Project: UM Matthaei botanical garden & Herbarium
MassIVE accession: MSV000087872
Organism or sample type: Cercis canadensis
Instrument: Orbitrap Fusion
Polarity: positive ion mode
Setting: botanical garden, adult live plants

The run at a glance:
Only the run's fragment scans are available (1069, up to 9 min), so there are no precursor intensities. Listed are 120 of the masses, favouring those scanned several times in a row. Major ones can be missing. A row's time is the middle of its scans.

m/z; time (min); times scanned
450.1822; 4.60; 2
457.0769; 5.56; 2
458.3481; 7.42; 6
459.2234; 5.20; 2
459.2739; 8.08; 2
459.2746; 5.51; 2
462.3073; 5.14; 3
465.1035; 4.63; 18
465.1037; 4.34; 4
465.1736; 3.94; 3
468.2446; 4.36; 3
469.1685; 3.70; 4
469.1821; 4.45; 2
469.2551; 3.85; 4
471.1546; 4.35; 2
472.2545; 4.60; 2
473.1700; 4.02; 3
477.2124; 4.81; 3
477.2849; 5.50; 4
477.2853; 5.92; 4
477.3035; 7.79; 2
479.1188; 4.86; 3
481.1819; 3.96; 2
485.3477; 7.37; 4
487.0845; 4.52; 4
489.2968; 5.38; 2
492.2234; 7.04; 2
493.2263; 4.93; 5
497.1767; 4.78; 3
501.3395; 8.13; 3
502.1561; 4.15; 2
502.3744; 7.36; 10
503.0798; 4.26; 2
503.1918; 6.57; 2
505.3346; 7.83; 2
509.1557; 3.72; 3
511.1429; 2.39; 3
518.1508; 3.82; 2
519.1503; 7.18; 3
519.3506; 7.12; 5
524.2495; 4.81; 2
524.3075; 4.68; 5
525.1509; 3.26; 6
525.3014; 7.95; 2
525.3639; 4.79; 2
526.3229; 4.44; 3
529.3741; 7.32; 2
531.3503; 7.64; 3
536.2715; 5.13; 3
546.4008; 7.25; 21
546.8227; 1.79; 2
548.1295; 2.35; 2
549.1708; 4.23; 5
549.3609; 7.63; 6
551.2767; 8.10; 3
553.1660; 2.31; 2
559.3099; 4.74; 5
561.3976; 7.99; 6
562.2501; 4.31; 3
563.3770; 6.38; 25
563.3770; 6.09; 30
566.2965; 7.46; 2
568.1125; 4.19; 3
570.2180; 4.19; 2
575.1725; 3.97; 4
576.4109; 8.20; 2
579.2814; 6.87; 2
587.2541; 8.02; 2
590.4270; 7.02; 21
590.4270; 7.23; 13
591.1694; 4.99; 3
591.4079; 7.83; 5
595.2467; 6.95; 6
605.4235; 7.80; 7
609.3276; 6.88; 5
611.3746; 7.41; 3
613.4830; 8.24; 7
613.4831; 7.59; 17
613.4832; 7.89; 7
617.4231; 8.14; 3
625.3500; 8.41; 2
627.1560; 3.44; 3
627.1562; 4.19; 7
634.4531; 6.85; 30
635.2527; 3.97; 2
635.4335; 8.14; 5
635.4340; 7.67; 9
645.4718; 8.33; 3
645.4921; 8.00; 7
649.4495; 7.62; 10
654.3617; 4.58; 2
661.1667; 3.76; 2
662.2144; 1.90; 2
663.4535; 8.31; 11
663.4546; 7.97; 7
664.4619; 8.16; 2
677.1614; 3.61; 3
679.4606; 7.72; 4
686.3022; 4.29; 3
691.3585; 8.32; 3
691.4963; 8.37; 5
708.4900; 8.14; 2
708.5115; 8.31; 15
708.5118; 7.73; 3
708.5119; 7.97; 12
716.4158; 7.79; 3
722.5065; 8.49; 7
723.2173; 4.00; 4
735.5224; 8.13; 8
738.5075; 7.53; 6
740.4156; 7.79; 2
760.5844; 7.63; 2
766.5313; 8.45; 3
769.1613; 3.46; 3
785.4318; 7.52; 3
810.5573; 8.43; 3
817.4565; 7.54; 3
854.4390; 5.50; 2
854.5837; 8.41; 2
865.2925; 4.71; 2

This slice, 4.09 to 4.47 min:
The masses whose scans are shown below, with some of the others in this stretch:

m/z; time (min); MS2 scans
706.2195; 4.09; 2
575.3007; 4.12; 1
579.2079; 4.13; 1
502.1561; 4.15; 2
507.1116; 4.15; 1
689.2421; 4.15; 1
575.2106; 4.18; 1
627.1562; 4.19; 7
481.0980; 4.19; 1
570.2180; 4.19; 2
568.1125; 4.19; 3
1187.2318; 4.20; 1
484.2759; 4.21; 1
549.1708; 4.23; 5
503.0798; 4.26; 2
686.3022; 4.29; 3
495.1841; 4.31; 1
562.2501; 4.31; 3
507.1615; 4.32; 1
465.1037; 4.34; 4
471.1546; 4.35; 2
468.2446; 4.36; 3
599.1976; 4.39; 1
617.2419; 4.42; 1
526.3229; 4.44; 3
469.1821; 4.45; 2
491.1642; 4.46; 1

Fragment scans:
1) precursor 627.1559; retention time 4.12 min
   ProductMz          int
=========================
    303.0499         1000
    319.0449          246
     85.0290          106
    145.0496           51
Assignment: Ion formula C27H31O17+; adduct and structure open. (p = 1.00).
Peak assignments:
  85.0290 = C4H5O2+
  145.0496 = C6H9O4+
  303.0499 = C15H11O7+
  319.0449 = C15H11O8+

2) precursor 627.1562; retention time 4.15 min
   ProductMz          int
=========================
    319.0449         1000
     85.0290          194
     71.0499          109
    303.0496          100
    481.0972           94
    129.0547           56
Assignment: Likely formula C27H30O17 ([M+H]+, ion C27H31O17+). (p = 0.97).
Peak assignments:
  71.0499 = C4H7O+
  85.0290 = C4H5O2+
  129.0547 = C6H9O3+
  303.0496 = C15H11O7+
  319.0449 = C15H11O8+
  481.0972 = C21H21O13+

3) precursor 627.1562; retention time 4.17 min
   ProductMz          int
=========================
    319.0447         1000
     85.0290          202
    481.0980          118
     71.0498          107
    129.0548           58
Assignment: Likely formula C27H30O17 ([M+H]+, ion C27H31O17+). (p = 0.95).
Peak assignments:
  71.0498 = C4H7O+
  85.0290 = C4H5O2+
  129.0548 = C6H9O3+
  319.0447 = C15H11O8+
  481.0980 = C21H21O13+

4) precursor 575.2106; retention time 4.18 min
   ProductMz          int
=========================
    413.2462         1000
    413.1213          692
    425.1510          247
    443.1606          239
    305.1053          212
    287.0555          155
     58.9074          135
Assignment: Ion formula C27H36NaO12+; adduct and structure open. This scan alone may not settle the call.

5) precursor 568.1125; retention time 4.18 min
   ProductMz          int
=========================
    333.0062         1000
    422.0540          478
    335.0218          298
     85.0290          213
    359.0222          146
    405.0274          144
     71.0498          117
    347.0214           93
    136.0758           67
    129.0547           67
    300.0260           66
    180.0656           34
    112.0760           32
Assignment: Precursor loses C6H10O4 to 422.0540. Low-mass fragments fit 85.0290 C4H5O2+, 71.0498 C4H7O+. Tentative formulas, best first: C18H27NNaO18+ 0.28; C24H26NO13S+ 0.09.

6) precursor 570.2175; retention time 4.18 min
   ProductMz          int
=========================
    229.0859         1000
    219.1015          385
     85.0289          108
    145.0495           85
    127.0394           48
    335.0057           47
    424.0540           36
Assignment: Tentatively OCC1OC(OCC2OC(Oc3cc(O)cc(C=Cc4ccc(O)cc4)c3)C(O)C(O)C2O)C(O)C(O)C1O or a related isomer (C26H32O13, [M+NH4]+). (p = 0.51).
Peak assignments:
  85.0289 = C4H5O2+
  127.0394 = C6H7O3+
  145.0495 = C6H9O4+
  219.1015 = C13H15O3+
  229.0859 = C14H13O3+

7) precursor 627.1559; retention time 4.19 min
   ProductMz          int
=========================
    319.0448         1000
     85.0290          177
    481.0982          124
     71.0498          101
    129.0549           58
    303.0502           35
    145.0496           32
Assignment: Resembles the [M+H]+ spectrum of kaempferol-3-O-rutinoside (CC1OC(OCC2OC(Oc3c(-c4ccc(O)cc4)oc4cc(O)cc(O)c4c3=O)C(O)C(O)C2O)C(O)C(O)C1O, m/z 595.1657); the precursor differs by +O2. So [M+H]+ of C27H30O17. Likely change: two more oxygens.
Peak assignments:
  71.0498 = C4H7O+
  85.0290 = C4H5O2+
  129.0549 = C6H9O3+
  145.0496 = C6H9O4+
  319.0448 = C15H11O8+
  481.0982 = C21H21O13+

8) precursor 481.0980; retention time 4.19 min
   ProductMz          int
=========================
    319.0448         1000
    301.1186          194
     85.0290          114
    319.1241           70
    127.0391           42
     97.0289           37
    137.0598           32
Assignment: [M+H]+, C21H20O13, O=c1c(OC2OC(CO)C(O)C(O)C2O)c(-c2cc(O)c(O)c(O)c2)oc2cc(O)cc(O)c12, Myricetin-3-O-galactoside [level 2] Stereochemistry is not determined.
Peak assignments:
  85.0290 = C4H5O2+
  97.0289 = C5H5O2+
  127.0391 = C6H7O3+
  319.0448 = C15H11O8+

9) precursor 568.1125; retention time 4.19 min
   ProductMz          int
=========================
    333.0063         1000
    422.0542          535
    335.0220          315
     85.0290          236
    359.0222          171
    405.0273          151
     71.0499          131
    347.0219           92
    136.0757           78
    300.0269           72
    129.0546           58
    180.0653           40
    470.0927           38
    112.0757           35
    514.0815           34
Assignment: Precursor loses C6H10O4 to 422.0542. Tentative formulas, best first: C24H26NO13S+ 0.90. Assuming C24H26NO13S+: fragments: 422.0542 C18H16NO9S+, 405.0273 C18H13O9S+, 359.0222 C17H11O7S+, 347.0219 C16H11O7S+, 335.0220 C15H11O7S+, 333.0063 C15H9O7S+, 180.0653 C9H10NO3+, 129.0546 C6H9O3+, 85.0290 C4H5O2+, 71.0499 C4H7O+.

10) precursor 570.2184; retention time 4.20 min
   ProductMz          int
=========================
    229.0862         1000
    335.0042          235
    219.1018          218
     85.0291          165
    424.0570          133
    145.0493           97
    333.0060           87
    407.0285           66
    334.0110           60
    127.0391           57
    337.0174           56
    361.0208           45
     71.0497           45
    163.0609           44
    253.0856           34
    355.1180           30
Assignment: Tentatively OCC1OC(OCC2OC(Oc3cc(O)cc(C=Cc4ccc(O)cc4)c3)C(O)C(O)C2O)C(O)C(O)C1O or a related isomer (C26H32O13, [M+NH4]+). (p = 0.51).
Peak assignments:
  71.0497 = C4H7O+
  85.0291 = C4H5O2+
  127.0391 = C6H7O3+
  145.0493 = C6H9O4+
  163.0609 = C6H11O5+
  219.1018 = C13H15O3+
  229.0862 = C14H13O3+

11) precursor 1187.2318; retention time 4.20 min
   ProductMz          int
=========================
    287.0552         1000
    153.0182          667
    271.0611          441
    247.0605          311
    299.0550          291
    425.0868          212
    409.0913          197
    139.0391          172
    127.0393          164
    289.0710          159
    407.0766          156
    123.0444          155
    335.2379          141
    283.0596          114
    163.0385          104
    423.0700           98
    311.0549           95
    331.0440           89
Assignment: Low-mass fragments fit 127.0393 C6H7O3+, 123.0444 C7H7O2+.

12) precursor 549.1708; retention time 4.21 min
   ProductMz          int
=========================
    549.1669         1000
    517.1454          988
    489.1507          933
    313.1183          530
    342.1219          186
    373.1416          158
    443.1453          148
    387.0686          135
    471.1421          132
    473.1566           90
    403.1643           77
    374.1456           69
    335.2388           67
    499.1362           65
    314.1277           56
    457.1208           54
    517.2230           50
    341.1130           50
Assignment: Precursor loses CH4O to 517.1454, C2H4O2 to 489.1507, C6H8O6 to 373.1416. Tentative formulas, best first: C25H29N2O12+ 0.34.

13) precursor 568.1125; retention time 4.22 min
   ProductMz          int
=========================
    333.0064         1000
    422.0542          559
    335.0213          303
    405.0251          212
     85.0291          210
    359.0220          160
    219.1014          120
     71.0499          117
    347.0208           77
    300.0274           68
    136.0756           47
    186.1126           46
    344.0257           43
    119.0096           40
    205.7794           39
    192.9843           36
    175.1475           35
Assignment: Precursor loses C6H10O4 to 422.0542. Low-mass fragments fit 85.0291 C4H5O2+, 71.0499 C4H7O+.

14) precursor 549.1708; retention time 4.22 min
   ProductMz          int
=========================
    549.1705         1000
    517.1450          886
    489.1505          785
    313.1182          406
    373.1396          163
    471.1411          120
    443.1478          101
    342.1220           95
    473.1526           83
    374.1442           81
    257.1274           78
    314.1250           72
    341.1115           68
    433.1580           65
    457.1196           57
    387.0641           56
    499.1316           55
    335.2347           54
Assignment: Precursor loses CH4O to 517.1450, C2H4O2 to 489.1505, C6H8O6 to 373.1396.

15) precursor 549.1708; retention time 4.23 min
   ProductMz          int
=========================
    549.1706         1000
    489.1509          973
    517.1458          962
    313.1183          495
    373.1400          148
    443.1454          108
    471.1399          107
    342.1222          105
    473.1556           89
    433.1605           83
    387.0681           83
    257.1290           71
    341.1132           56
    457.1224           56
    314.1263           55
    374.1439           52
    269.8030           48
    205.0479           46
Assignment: Precursor loses CH4O to 517.1458, C2H4O2 to 489.1509, C6H8O6 to 373.1400. Tentative formulas, best first: C25H29N2O12+ 0.25.

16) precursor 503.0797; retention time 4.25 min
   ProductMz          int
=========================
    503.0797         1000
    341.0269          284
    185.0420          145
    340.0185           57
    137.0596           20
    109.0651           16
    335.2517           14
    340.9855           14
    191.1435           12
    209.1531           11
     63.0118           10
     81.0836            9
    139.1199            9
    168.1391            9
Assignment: Elutes with scan 8, and the two masses fit one molecule, C21H20O13, as [M+H]+ there and [M+Na]+ here. Tentatively Myricetin-3-O-galactoside, O=c1c(OC2OC(CO)C(O)C(O)C2O)c(-c2cc(O)c(O)c(O)c2)oc2cc(O)cc(O)c12 or a related isomer (C21H20O13, [M+Na]+). (p = 0.63).
Peak assignments:
  109.0651 = C7H9O+
  137.0596 = C8H9O2+
  185.0420 = C6H10NaO5+
  340.0185 = C15H9NaO8+•
  341.0269 = C15H10NaO8+
  503.0797 = C21H20NaO13+ (precursor)

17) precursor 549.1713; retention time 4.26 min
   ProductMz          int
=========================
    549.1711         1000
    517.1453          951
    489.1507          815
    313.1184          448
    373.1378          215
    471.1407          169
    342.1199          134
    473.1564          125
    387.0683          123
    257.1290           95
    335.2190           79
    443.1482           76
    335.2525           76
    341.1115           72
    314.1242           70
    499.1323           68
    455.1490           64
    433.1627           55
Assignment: Precursor loses CH4O to 517.1453, C2H4O2 to 489.1507.

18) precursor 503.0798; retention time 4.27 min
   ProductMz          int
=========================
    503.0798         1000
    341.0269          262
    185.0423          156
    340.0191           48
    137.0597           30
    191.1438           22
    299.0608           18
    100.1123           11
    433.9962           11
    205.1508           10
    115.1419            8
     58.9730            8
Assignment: Comes out with scan 8, and the two masses fit one molecule, C21H20O13, as [M+H]+ there and [M+Na]+ here. Tentatively Myricetin-3-O-galactoside, O=c1c(OC2OC(CO)C(O)C(O)C2O)c(-c2cc(O)c(O)c(O)c2)oc2cc(O)cc(O)c12 or a related isomer (C21H20O13, [M+Na]+). (p = 0.64). Likely class: Flavonoids.
Peak assignments:
  137.0597 = C8H9O2+
  185.0423 = C6H10NaO5+
  299.0608 = C9H15O11+
  340.0191 = C15H9NaO8+•
  341.0269 = C15H10NaO8+
  503.0798 = C21H20NaO13+ (precursor)

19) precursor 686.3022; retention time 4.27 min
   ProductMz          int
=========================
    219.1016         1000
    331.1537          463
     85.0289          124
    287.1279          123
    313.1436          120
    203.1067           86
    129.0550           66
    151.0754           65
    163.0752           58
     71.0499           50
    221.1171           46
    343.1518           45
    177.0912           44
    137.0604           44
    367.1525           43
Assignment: Likely formula C32H44O15 ([M+NH4]+, ion C32H48NO15+). (p = 0.97).
Peak assignments:
  71.0499 = C4H7O+
  85.0289 = C4H5O2+
  129.0550 = C6H9O3+
  137.0604 = C8H9O2+
  151.0754 = C9H11O2+
  163.0752 = C10H11O2+
  177.0912 = C11H13O2+
  203.1067 = C13H15O2+
  219.1016 = C13H15O3+
  221.1171 = C13H17O3+
  287.1279 = C17H19O4+
  313.1436 = C19H21O4+
  331.1537 = C19H23O5+
Structure candidates for C32H44O15 [M+NH4]+, most likely first:
  16% COc1cc(C2c3cc(O)c(OC)cc3CC(CO)C2COC2OC(COC3OC(C)C(O)C(O)C3O)C(O)C(O)C2O)ccc1O
  6% COc1cc(C2Oc3c(OC)cc(CCCO)cc3C2COC2OC(COC3OC(C)C(O)C(O)C3O)C(O)C(O)C2O)ccc1O
  4% COc1cc(C2c3cc(O)c(OC)cc3CC(COC3OC(COC4OC(C)C(O)C(O)C4O)C(O)C(O)C3O)C2CO)ccc1O
  74% something else

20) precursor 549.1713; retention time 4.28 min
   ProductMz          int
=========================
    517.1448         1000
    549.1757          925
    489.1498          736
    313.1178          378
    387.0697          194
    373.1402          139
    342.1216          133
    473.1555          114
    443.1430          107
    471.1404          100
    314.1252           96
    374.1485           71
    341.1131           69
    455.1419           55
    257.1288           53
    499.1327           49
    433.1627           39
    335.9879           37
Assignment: Precursor loses CH4O to 517.1448, C2H4O2 to 489.1498, C6H8O6 to 373.1402. Tentative formulas, best first: C25H29N2O12+ 0.41.

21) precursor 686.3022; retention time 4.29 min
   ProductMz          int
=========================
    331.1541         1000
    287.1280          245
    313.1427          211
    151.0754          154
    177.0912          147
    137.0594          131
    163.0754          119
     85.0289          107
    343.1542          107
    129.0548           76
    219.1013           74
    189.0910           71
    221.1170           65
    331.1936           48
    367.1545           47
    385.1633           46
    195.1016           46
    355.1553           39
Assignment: Likely formula C32H44O15 ([M+NH4]+, ion C32H48NO15+). (p = 0.99). Likely class: 2-arylbenzofuran flavonoids.
Peak assignments:
  85.0289 = C4H5O2+
  129.0548 = C6H9O3+
  137.0594 = C8H9O2+
  151.0754 = C9H11O2+
  163.0754 = C10H11O2+
  177.0912 = C11H13O2+
  189.0910 = C12H13O2+
  195.1016 = C11H15O3+
  219.1013 = C13H15O3+
  221.1170 = C13H17O3+
  287.1280 = C17H19O4+
  313.1427 = C19H21O4+
  331.1541 = C19H23O5+
  343.1542 = C20H23O5+
  367.1545 = C22H23O5+
Structure candidates for C32H44O15 [M+NH4]+, most likely first:
  11% COc1cc(C2Oc3c(OC)cc(CCCO)cc3C2COC2OC(COC3OC(C)C(O)C(O)C3O)C(O)C(O)C2O)ccc1O
  5% COc1cc(C2Oc3c(OC)cc(CCCOC4OC(CO)C(O)C(O)C4O)cc3C2COC2OC(C)C(O)C(O)C2O)ccc1O
  5% COc1cc(C2Oc3c(OC)cc(CCCO)cc3C2COC2OC(CO)C(O)C(O)C2O)ccc1OC1OC(C)C(O)C(O)C1O (in silico)
  79% something else

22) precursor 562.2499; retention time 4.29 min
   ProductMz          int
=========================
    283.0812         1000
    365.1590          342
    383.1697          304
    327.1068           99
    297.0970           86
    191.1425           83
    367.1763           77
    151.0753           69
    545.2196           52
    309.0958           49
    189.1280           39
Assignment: Tentative formulas, best first: C25H40NO13+ 0.82; C26H44NO8S2+ 0.13. The first would be C25H36O13 as [M+NH4]+. Assuming C25H40NO13+: assigned product ions: 383.1697 C19H27O8+, 367.1763 C19H27O7+, 365.1590 C19H25O7+, 327.1068 C15H19O8+, 297.0970 C14H17O7+, 283.0812 C13H15O7+, 191.1425 C13H19O+, 151.0753 C9H11O2+.

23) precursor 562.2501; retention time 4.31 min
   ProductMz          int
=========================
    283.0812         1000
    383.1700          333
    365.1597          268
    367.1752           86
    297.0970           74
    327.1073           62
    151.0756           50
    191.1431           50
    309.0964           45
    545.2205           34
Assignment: Unassigned.

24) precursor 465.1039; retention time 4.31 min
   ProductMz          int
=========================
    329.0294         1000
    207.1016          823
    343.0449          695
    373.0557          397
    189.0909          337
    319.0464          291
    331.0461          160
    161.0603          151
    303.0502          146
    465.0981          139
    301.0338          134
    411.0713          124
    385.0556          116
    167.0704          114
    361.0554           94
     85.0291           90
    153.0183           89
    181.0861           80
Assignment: Ion formula C21H21O12+; adduct and structure open. (p = 0.99).
Peak assignments:
  85.0291 = C4H5O2+
  153.0183 = C7H5O4+
  161.0603 = C10H9O2+
  167.0704 = C9H11O3+
  181.0861 = C10H13O3+
  189.0909 = C12H13O2+
  207.1016 = C12H15O3+
  301.0338 = C15H9O7+
  303.0502 = C15H11O7+
  319.0464 = C15H11O8+
  329.0294 = C16H9O8+
  331.0461 = C16H11O8+
  343.0449 = C17H11O8+
  361.0554 = C17H13O9+
  373.0557 = C18H13O9+ (loss of C3H8O3)
  385.0556 = C19H13O9+
  411.0713 = C21H15O9+ (loss of 3 H2O)

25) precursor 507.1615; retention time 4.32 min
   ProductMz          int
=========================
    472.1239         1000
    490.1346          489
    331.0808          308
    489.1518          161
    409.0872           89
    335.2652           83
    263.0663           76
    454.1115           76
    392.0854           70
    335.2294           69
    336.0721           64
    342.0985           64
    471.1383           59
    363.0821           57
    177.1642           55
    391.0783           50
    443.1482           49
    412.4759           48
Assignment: Precursor loses NH3 to 490.1346, H2O to 489.1518, H2O + NH3 to 472.1239. Tentative formulas, best first: C23H27N2O11+ 0.80. Assuming C23H27N2O11+: assigned ions: 490.1346 C23H24NO11+, 489.1518 C23H25N2O10+, 472.1239 C23H22NO10+, 443.1482 C22H23N2O8+, 409.0872 C17H17N2O10+, 391.0783 C17H15N2O9+, 363.0821 C16H15N2O8+, 342.0985 C18H16NO6+, 336.0721 C15H14NO8+, 331.0808 C17H15O7+, 263.0663 C12H11N2O5+, 177.1642 C13H21+.

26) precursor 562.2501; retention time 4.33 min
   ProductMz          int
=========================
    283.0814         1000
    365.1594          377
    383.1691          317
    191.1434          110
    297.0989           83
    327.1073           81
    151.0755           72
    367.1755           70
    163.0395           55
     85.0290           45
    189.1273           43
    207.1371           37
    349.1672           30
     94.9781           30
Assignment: Tentative formulas, best first: C25H40NO13+ 0.89. The first would be C25H36O13 as [M+NH4]+. Assuming C25H40NO13+: assigned ions: 383.1691 C19H27O8+, 367.1755 C19H27O7+, 365.1594 C19H25O7+, 327.1073 C15H19O8+, 297.0989 C14H17O7+, 283.0814 C13H15O7+, 191.1434 C13H19O+, 189.1273 C13H17O+, 163.0395 C9H7O3+, 151.0755 C9H11O2+, 85.0290 C4H5O2+.

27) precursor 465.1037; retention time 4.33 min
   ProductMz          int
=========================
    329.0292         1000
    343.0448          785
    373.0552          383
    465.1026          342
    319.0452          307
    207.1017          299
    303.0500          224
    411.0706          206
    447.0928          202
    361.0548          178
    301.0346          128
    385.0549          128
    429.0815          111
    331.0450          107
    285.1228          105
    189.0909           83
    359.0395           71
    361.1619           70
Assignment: Ion formula C21H21O12+; adduct and structure open. (p = 0.99). Likely class: Flavonoids.
Peak assignments:
  189.0909 = C12H13O2+
  207.1017 = C12H15O3+
  301.0346 = C15H9O7+
  303.0500 = C15H11O7+
  319.0452 = C15H11O8+
  329.0292 = C16H9O8+
  331.0450 = C16H11O8+
  343.0448 = C17H11O8+
  359.0395 = C17H11O9+
  361.0548 = C17H13O9+
  373.0552 = C18H13O9+ (loss of C3H8O3)
  385.0549 = C19H13O9+
  411.0706 = C21H15O9+ (loss of 3 H2O)
  429.0815 = C21H17O10+ (loss of 2 H2O)
  447.0928 = C21H19O11+ (loss of H2O)
  465.1026 = C21H21O12+ (precursor)

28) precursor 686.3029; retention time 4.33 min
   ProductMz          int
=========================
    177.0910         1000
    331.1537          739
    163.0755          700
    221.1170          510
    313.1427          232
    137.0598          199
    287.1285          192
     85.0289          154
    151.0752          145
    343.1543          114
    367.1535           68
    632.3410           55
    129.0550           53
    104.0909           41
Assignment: Likely formula C32H44O15 ([M+NH4]+, ion C32H48NO15+). (p = 0.97).
Peak assignments:
  85.0289 = C4H5O2+
  129.0550 = C6H9O3+
  137.0598 = C8H9O2+
  151.0752 = C9H11O2+
  163.0755 = C10H11O2+
  177.0910 = C11H13O2+
  221.1170 = C13H17O3+
  287.1285 = C17H19O4+
  313.1427 = C19H21O4+
  331.1537 = C19H23O5+
  343.1543 = C20H23O5+
  367.1535 = C22H23O5+
Structure candidates for C32H44O15 [M+NH4]+, most likely first:
  18% COc1cc(C2Oc3c(OC)cc(CCCO)cc3C2COC2OC(COC3OC(C)C(O)C(O)C3O)C(O)C(O)C2O)ccc1O
  14% COc1cc(C2Oc3c(OC)cc(CCCOC4OC(CO)C(O)C(O)C4O)cc3C2COC2OC(C)C(O)C(O)C2O)ccc1O
  6% COc1cc(C2Oc3c(OC)cc(CCCO)cc3C2COC2OC(CO)C(O)C(O)C2O)ccc1OC1OC(C)C(O)C(O)C1O (in silico)
  62% something else

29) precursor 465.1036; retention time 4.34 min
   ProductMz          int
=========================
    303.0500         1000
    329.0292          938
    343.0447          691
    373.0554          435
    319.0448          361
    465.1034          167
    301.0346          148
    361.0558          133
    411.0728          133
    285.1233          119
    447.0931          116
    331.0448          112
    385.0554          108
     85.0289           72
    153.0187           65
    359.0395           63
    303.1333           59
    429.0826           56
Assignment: Ion formula C21H21O12+; adduct and structure open. (p = 0.99).
Peak assignments:
  85.0289 = C4H5O2+
  153.0187 = C7H5O4+
  301.0346 = C15H9O7+
  303.0500 = C15H11O7+
  319.0448 = C15H11O8+
  329.0292 = C16H9O8+
  331.0448 = C16H11O8+
  343.0447 = C17H11O8+
  359.0395 = C17H11O9+
  361.0558 = C17H13O9+
  373.0554 = C18H13O9+ (loss of C3H8O3)
  385.0554 = C19H13O9+
  411.0728 = C21H15O9+ (loss of 3 H2O)
  429.0826 = C21H17O10+ (loss of 2 H2O)
  447.0931 = C21H19O11+ (loss of H2O)
  465.1034 = C21H21O12+ (precursor)

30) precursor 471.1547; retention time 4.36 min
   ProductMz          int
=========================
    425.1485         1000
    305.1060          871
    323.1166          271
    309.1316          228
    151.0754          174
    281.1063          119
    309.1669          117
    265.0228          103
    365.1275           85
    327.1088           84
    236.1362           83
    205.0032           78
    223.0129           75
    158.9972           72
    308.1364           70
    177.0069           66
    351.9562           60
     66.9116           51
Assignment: Precursor loses CH2O2 to 425.1485. Tentative formulas, best first: C19H27N4O8S+ 0.14.

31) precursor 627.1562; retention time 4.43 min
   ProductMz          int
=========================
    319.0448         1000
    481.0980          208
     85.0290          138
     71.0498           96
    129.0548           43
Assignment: Tentatively CC1OC(Oc2c(-c3cc(O)c(O)c(O)c3)oc3cc(OC4OC(CO)C(O)C(O)C4O)cc(O)c3c2=O)C(O)C(O)C1O or a related isomer (C27H30O17, [M+H]+). (p = 0.51). Likely class: Flavonoids.
Peak assignments:
  71.0498 = C4H7O+
  85.0290 = C4H5O2+
  129.0548 = C6H9O3+
  319.0448 = C15H11O8+
  481.0980 = C21H21O13+

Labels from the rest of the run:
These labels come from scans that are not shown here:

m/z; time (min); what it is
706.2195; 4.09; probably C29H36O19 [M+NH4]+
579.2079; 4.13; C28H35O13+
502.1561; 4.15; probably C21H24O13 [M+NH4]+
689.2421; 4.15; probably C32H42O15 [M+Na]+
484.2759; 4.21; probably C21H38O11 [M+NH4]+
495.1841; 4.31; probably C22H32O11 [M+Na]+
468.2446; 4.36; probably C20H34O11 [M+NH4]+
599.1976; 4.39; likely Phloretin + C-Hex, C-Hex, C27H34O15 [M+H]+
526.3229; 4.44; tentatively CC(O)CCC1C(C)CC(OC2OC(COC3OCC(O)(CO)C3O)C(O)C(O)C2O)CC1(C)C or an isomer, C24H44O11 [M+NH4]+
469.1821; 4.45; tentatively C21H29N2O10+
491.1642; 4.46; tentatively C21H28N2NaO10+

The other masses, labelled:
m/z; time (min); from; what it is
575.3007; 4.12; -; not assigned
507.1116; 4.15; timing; probably [M+Na]+ of the molecule that gives 502.1561 (C21H24O13)
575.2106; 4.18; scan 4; probably C27H36NaO12+
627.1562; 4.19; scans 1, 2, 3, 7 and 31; tentatively CC1OC(Oc2c(-c3cc(O)c(O)c(O)c3)oc3cc(OC4OC(CO)C(O)C(O)C4O)cc(O)c3c2=O)C(O)C(O)C1O or an isomer, C27H30O17 [M+H]+
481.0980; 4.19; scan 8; putatively Myricetin-3-O-galactoside or an isomer, C21H20O13 [M+H]+
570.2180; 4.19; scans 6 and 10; tentatively OCC1OC(OCC2OC(Oc3cc(O)cc(C=Cc4ccc(O)cc4)c3)C(O)C(O)C2O)C(O)C(O)C1O or an isomer, C26H32O13 [M+NH4]+
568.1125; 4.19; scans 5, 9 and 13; not assigned
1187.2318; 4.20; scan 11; not assigned
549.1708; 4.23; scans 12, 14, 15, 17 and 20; not assigned
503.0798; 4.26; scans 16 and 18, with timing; probably [M+Na]+ of the molecule that gives 481.0980 (putatively Myricetin-3-O-galactoside or an isomer)
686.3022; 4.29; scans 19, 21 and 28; probably C32H44O15 [M+NH4]+
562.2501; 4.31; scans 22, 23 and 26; not assigned
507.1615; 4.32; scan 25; not assigned
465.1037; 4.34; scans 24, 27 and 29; C21H21O12+
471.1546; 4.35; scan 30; not assigned
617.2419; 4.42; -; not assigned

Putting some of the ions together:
- At 4.15 min, 2 masses probably come from one molecule, C21H24O13: 502.1561 [M+NH4]+ and 507.1116 [M+Na]+.
- At 4.19 min, 2 masses probably come from one molecule, putatively Myricetin-3-O-galactoside or an isomer (C21H20O13): 481.0980 [M+H]+ and 503.0798 [M+Na]+.